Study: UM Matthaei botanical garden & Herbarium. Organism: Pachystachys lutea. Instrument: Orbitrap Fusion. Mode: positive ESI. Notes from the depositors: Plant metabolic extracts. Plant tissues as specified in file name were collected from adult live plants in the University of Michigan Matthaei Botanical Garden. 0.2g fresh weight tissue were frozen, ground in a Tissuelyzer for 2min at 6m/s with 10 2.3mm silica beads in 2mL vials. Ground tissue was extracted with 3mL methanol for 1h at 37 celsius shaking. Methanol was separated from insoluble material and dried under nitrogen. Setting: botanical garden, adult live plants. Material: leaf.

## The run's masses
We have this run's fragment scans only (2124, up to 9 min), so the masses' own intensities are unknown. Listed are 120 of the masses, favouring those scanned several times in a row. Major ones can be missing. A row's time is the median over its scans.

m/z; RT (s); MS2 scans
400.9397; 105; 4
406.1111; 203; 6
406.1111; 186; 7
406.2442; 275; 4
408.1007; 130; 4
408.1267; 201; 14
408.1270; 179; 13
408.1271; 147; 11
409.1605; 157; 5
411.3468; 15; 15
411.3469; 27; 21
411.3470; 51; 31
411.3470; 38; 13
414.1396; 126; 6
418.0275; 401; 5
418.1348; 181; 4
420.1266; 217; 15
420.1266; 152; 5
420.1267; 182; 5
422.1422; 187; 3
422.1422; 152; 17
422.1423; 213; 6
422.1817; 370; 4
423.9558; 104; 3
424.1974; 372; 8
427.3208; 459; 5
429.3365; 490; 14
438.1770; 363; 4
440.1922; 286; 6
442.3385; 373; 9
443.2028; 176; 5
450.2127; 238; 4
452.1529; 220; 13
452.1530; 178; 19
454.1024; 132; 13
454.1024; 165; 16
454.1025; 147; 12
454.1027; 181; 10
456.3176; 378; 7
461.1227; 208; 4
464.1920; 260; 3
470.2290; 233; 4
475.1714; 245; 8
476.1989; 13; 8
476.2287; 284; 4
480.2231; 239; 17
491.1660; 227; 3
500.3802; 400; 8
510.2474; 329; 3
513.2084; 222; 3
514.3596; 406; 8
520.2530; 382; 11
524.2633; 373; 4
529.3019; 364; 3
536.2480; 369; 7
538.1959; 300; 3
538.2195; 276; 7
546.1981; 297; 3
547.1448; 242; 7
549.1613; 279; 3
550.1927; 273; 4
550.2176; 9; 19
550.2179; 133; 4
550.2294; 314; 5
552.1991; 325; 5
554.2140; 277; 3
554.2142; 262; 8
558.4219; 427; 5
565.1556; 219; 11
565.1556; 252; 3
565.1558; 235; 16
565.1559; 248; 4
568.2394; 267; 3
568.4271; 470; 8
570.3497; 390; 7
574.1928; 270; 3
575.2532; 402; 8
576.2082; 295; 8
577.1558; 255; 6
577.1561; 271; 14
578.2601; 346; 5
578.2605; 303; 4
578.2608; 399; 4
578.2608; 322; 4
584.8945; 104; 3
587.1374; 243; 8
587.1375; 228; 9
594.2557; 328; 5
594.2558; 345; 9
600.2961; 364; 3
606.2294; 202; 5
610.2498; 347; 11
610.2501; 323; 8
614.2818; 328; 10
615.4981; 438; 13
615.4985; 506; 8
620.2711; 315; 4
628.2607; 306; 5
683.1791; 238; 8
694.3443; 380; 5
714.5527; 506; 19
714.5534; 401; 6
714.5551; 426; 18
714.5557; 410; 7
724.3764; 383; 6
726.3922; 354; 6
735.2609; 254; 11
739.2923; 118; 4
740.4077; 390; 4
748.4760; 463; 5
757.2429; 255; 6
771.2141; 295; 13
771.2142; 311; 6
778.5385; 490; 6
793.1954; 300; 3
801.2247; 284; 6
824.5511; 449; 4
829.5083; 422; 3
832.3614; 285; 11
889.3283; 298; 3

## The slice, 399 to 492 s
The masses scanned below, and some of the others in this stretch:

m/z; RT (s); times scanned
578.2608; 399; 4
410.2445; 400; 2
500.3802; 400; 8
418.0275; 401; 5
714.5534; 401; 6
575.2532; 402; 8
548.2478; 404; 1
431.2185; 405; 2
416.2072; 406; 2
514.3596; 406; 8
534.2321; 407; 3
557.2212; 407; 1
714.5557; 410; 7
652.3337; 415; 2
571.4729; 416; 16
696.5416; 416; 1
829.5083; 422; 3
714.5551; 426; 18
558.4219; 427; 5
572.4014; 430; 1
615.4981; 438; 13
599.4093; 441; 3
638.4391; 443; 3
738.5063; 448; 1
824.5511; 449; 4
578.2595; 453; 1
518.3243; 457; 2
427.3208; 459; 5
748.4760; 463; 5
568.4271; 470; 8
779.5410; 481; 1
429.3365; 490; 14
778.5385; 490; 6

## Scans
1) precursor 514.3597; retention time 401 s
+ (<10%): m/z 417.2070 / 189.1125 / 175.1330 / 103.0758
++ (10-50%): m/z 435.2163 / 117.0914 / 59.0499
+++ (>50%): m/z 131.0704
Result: Likely formula C24H48O10 ([M+NH4]+, ion C24H52NO10+).
Assigned peaks: 59.0499 C3H7O+; 103.0758 C5H11O2+; 117.0914 C6H13O2+; 131.0704 C6H11O3+; 175.1330 C9H19O3+; 189.1125 C9H17O4+
Structure candidates for C24H48O10 [M+NH4]+, most likely first: 0.16 CC(O)COC(C)COC(C)COC(C)COC(C)COC(C)COC(C)COC(C)C(=O)O (in silico); 0.08 CC(O)COC(C)COC(C)COC(C)C(=O)OC(C)COC(C)COC(C)COC(C)CO; 0.04 CC(O)COC(C)COC(C)COC(C)COC(C)COC(C)COC(C)COCCC(=O)O; 0.72 other

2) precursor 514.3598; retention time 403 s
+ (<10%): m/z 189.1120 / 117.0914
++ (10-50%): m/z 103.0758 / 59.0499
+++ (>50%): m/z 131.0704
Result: Likely formula C24H48O10 ([M+NH4]+, ion C24H52NO10+).
Assigned peaks: 59.0499 C3H7O+; 103.0758 C5H11O2+; 117.0914 C6H13O2+; 131.0704 C6H11O3+; 189.1120 C9H17O4+
Structure candidates for C24H48O10 [M+NH4]+, most likely first: 0.16 CC(O)COC(C)COC(C)COC(C)COC(C)COC(C)COC(C)COC(C)C(=O)O (in silico); 0.08 CC(O)COC(C)COC(C)COC(C)C(=O)OC(C)COC(C)COC(C)COC(C)CO; 0.04 CC(O)COC(C)COC(C)COC(C)COC(C)COC(C)COC(C)COCCC(=O)O; 0.72 other

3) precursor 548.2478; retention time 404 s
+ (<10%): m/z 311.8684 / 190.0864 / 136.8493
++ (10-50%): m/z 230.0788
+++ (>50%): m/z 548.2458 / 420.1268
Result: Formula candidates: C26H39NNaO10+, score 0.14.

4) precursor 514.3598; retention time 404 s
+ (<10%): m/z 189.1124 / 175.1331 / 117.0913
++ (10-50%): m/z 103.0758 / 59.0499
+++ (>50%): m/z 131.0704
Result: Likely formula C24H48O10 ([M+NH4]+, ion C24H52NO10+).
Assigned peaks: 59.0499 C3H7O+; 103.0758 C5H11O2+; 117.0913 C6H13O2+; 131.0704 C6H11O3+; 175.1331 C9H19O3+; 189.1124 C9H17O4+
Structure candidates for C24H48O10 [M+NH4]+, most likely first: 0.16 CC(O)COC(C)COC(C)COC(C)COC(C)COC(C)COC(C)COC(C)C(=O)O (in silico); 0.08 CC(O)COC(C)COC(C)COC(C)C(=O)OC(C)COC(C)COC(C)COC(C)CO; 0.04 CC(O)COC(C)COC(C)COC(C)COC(C)COC(C)COC(C)COCCC(=O)O; 0.72 other

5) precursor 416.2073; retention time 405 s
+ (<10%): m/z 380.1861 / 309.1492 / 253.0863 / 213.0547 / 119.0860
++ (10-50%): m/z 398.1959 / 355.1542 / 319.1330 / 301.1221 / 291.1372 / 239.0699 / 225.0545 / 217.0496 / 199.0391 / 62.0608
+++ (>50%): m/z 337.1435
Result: Composition C23H30NO6+; not identified further.
Assigned peaks: 62.0608 C2H8NO+; 119.0860 C9H11+; 199.0391 C12H7O3+; 213.0547 C13H9O3+; 217.0496 C12H9O4+ (loss of C11H21NO2); 225.0545 C14H9O3+ (loss of C9H21NO3); 239.0699 C15H11O3+ (loss of C8H19NO3); 253.0863 C16H13O3+ (loss of C7H17NO3); 291.1372 C20H19O2+; 301.1221 C21H17O2+; 309.1492 C20H21O3+ (loss of C3H9NO3); 319.1330 C21H19O3+; 337.1435 C21H21O4+; 355.1542 C21H23O5+ (loss of C2H7NO); 380.1861 C23H26NO4+ (loss of 2 H2O); 398.1959 C23H28NO5+ (loss of H2O)

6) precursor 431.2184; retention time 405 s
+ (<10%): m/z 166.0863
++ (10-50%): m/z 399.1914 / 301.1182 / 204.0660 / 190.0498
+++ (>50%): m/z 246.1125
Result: Likely formula C23H30N2O6 ([M+H]+, ion C23H31N2O6+).
Assigned peaks: 166.0863 C9H12NO2+; 190.0498 C10H8NO3+; 204.0660 C11H10NO3+; 246.1125 C14H16NO3+ (loss of C9H15NO3); 301.1182 C16H17N2O4+ (loss of C7H14O2); 399.1914 C22H27N2O5+ (loss of CH4O)

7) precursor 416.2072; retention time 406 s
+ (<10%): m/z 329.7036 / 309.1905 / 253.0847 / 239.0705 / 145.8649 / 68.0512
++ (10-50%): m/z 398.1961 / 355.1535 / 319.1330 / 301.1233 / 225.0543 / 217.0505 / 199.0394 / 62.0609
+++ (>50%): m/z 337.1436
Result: Composition C23H30NO6+; not identified further.
Assigned peaks: 62.0609 C2H8NO+; 199.0394 C12H7O3+; 217.0505 C12H9O4+ (loss of C11H21NO2); 225.0543 C14H9O3+ (loss of C9H21NO3); 239.0705 C15H11O3+ (loss of C8H19NO3); 301.1233 C21H17O2+; 319.1330 C21H19O3+; 337.1436 C21H21O4+; 355.1535 C21H23O5+ (loss of C2H7NO); 398.1961 C23H28NO5+ (loss of H2O)

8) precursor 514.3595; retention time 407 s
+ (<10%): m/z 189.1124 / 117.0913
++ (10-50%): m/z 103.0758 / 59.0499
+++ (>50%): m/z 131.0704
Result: Likely formula C24H48O10 ([M+NH4]+, ion C24H52NO10+).
Assigned peaks: 59.0499 C3H7O+; 103.0758 C5H11O2+; 117.0913 C6H13O2+; 131.0704 C6H11O3+; 189.1124 C9H17O4+
Structure candidates for C24H48O10 [M+NH4]+, most likely first: 0.16 CC(O)COC(C)COC(C)COC(C)COC(C)COC(C)COC(C)COC(C)C(=O)O (in silico); 0.08 CC(O)COC(C)COC(C)COC(C)C(=O)OC(C)COC(C)COC(C)COC(C)CO; 0.04 CC(O)COC(C)COC(C)COC(C)COC(C)COC(C)COC(C)COCCC(=O)O; 0.72 other

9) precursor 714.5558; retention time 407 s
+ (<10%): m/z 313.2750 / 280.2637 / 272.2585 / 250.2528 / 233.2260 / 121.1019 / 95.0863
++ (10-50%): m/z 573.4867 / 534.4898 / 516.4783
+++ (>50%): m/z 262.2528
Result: A weak lead: HexCer 34:2;O3, C40H75NO9, [M+H]+.
Assigned peaks: 95.0863 C7H11+; 121.1019 C9H13+; 233.2260 C17H29+; 250.2528 C17H32N+; 262.2528 C18H32N+; 272.2585 C16H34NO2+; 280.2637 C18H34NO+; 313.2750 C19H37O3+; 516.4783 C34H62NO2+ (loss of C6H14O7); 534.4898 C34H64NO3+ (loss of C6H12O6); 573.4867 C37H65O4+

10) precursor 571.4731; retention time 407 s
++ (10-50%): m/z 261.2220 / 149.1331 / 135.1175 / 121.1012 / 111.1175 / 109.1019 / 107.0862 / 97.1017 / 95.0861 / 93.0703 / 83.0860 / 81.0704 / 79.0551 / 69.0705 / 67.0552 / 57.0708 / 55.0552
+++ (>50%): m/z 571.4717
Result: Tentative composition C37H63O4+.
Assigned peaks: 55.0552 C4H7+; 57.0708 C4H9+; 67.0552 C5H7+; 69.0705 C5H9+; 79.0551 C6H7+; 81.0704 C6H9+; 83.0860 C6H11+; 93.0703 C7H9+; 95.0861 C7H11+; 97.1017 C7H13+; 107.0862 C8H11+; 109.1019 C8H13+; 111.1175 C8H15+; 121.1012 C9H13+; 135.1175 C10H15+; 149.1331 C11H17+; 261.2220 C18H29O+; 571.4717 precursor

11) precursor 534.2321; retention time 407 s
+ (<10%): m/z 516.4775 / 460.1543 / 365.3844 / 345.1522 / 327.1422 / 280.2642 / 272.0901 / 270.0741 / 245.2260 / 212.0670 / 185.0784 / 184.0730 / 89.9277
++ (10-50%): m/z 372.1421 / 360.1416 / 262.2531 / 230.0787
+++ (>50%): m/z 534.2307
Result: Formula candidates: C25H37NNaO10+, score 0.09.

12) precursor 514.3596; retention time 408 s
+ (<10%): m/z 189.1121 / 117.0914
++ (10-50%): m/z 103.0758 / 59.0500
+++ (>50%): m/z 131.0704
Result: Likely formula C24H48O10 ([M+NH4]+, ion C24H52NO10+).
Assigned peaks: 59.0500 C3H7O+; 103.0758 C5H11O2+; 117.0914 C6H13O2+; 131.0704 C6H11O3+; 189.1121 C9H17O4+
Structure candidates for C24H48O10 [M+NH4]+, most likely first: 0.16 CC(O)COC(C)COC(C)COC(C)COC(C)COC(C)COC(C)COC(C)C(=O)O (in silico); 0.08 CC(O)COC(C)COC(C)COC(C)C(=O)OC(C)COC(C)COC(C)COC(C)CO; 0.04 CC(O)COC(C)COC(C)COC(C)COC(C)COC(C)COC(C)COCCC(=O)O; 0.72 other

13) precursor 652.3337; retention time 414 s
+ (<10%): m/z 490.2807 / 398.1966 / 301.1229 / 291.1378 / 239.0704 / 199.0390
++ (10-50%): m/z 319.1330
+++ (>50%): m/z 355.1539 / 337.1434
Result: Formula candidates: C33H50NO12+, score 0.67. Top candidate: [M+NH4]+ of C33H46O12. Assuming C33H50NO12+: fragments: 490.2807 C27H40NO7+, 398.1966 C23H28NO5+, 355.1539 C21H23O5+, 337.1434 C21H21O4+, 319.1330 C21H19O3+, 301.1229 C21H17O2+, 291.1378 C20H19O2+, 239.0704 C15H11O3+, 199.0390 C12H7O3+.

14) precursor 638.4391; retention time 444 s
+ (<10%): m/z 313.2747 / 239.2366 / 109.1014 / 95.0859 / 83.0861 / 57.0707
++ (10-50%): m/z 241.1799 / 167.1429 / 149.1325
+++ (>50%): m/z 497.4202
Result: Composition C32H65NO9P+; not identified further. Likely class: Glycerophospholipids.
Assigned peaks: 57.0707 C4H9+; 83.0861 C6H11+; 95.0859 C7H11+; 109.1014 C8H13+; 149.1325 C11H17+; 167.1429 C11H19O+; 239.2366 C16H31O+; 241.1799 C14H25O3+; 313.2747 C19H37O3+; 497.4202 C30H57O5+ (loss of C2H8NO4P)

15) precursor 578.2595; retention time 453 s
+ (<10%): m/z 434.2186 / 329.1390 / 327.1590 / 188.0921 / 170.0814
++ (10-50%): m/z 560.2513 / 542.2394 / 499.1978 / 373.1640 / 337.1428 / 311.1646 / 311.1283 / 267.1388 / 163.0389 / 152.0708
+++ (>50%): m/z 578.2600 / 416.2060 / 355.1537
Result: Tentative composition C29H40NO11+.
Assigned peaks: 152.0708 C8H10NO2+; 163.0389 C9H7O3+; 170.0814 C8H12NO3+; 188.0921 C8H14NO4+; 267.1388 C18H19O2+; 311.1283 C19H19O4+; 311.1646 C20H23O3+; 327.1590 C20H23O4+; 329.1390 C19H21O5+; 337.1428 C21H21O4+; 355.1537 C21H23O5+; 373.1640 C21H25O6+; 416.2060 C23H30NO6+ (loss of C6H10O5); 434.2186 C23H32NO7+ (loss of C6H8O4); 499.1978 C27H31O9+; 542.2394 C29H36NO9+ (loss of 2 H2O); 560.2513 C29H38NO10+ (loss of H2O); 578.2600 precursor

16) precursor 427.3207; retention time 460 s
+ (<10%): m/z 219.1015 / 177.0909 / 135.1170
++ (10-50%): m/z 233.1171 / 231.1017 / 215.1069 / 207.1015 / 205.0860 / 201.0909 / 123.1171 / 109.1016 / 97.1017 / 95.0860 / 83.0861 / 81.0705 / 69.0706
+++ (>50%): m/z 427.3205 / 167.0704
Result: Tentatively CC(C)=CCCC(C)=CCCC(C)=CCCC1(C)CCc2c(C)c(C)c(O)c(O)c2O1 or a related isomer (C28H42O3, [M+H]+).
Assigned peaks: 69.0706 C5H9+; 81.0705 C6H9+; 83.0861 C6H11+; 95.0860 C7H11+; 97.1017 C7H13+; 109.1016 C8H13+; 123.1171 C9H15+; 135.1170 C10H15+; 167.0704 C9H11O3+; 177.0909 C11H13O2+; 201.0909 C13H13O2+; 205.0860 C12H13O3+; 207.1015 C12H15O3+; 215.1069 C14H15O2+; 219.1015 C13H15O3+; 231.1017 C14H15O3+ (loss of C14H28); 233.1171 C14H17O3+ (loss of C14H26); 427.3205 precursor

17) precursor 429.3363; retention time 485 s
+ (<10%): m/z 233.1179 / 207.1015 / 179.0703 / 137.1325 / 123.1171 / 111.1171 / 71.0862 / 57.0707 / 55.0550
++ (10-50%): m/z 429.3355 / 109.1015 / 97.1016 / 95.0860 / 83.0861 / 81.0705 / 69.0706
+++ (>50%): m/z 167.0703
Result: Composition C28H45O3+; not identified further. Likely class: Prenol lipids.
Assigned peaks: 55.0550 C4H7+; 57.0707 C4H9+; 69.0706 C5H9+; 71.0862 C5H11+; 81.0705 C6H9+; 83.0861 C6H11+; 95.0860 C7H11+; 97.1016 C7H13+; 109.1015 C8H13+; 111.1171 C8H15+; 123.1171 C9H15+; 137.1325 C10H17+; 167.0703 C9H11O3+; 179.0703 C10H11O3+; 207.1015 C12H15O3+; 233.1179 C14H17O3+ (loss of C14H28); 429.3355 precursor

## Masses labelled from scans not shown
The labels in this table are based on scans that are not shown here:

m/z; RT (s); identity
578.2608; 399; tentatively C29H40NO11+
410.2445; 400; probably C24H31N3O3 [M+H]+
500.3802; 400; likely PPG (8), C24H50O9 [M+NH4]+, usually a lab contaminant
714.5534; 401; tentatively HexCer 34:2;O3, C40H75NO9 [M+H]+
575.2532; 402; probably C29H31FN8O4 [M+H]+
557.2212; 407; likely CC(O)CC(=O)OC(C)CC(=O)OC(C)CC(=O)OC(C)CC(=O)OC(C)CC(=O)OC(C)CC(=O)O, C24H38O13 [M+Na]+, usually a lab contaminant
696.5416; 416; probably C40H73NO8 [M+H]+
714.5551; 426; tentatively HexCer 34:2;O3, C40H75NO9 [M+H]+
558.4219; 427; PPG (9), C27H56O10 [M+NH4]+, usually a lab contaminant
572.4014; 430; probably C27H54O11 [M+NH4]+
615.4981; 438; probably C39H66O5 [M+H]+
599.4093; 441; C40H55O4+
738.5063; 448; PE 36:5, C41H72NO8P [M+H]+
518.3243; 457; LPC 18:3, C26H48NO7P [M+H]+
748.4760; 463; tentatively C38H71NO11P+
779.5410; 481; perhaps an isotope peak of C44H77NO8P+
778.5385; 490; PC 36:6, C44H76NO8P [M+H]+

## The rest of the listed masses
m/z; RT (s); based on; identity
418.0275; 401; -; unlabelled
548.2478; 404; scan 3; unlabelled
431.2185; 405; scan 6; probably C23H30N2O6 [M+H]+
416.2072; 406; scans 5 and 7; C23H30NO6+
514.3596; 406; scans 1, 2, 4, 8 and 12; probably C24H48O10 [M+NH4]+
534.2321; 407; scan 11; unlabelled
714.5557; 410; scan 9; tentatively HexCer 34:2;O3, C40H75NO9 [M+H]+
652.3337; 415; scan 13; unlabelled
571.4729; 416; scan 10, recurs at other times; tentatively C37H63O4+ (perhaps background, or a peak's tail)
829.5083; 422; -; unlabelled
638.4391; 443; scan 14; C32H65NO9P+
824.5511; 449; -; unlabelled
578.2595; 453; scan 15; tentatively C29H40NO11+
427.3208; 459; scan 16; tentatively CC(C)=CCCC(C)=CCCC(C)=CCCC1(C)CCc2c(C)c(C)c(O)c(O)c2O1 or an isomer, C28H42O3 [M+H]+
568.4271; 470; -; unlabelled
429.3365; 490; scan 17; C28H45O3+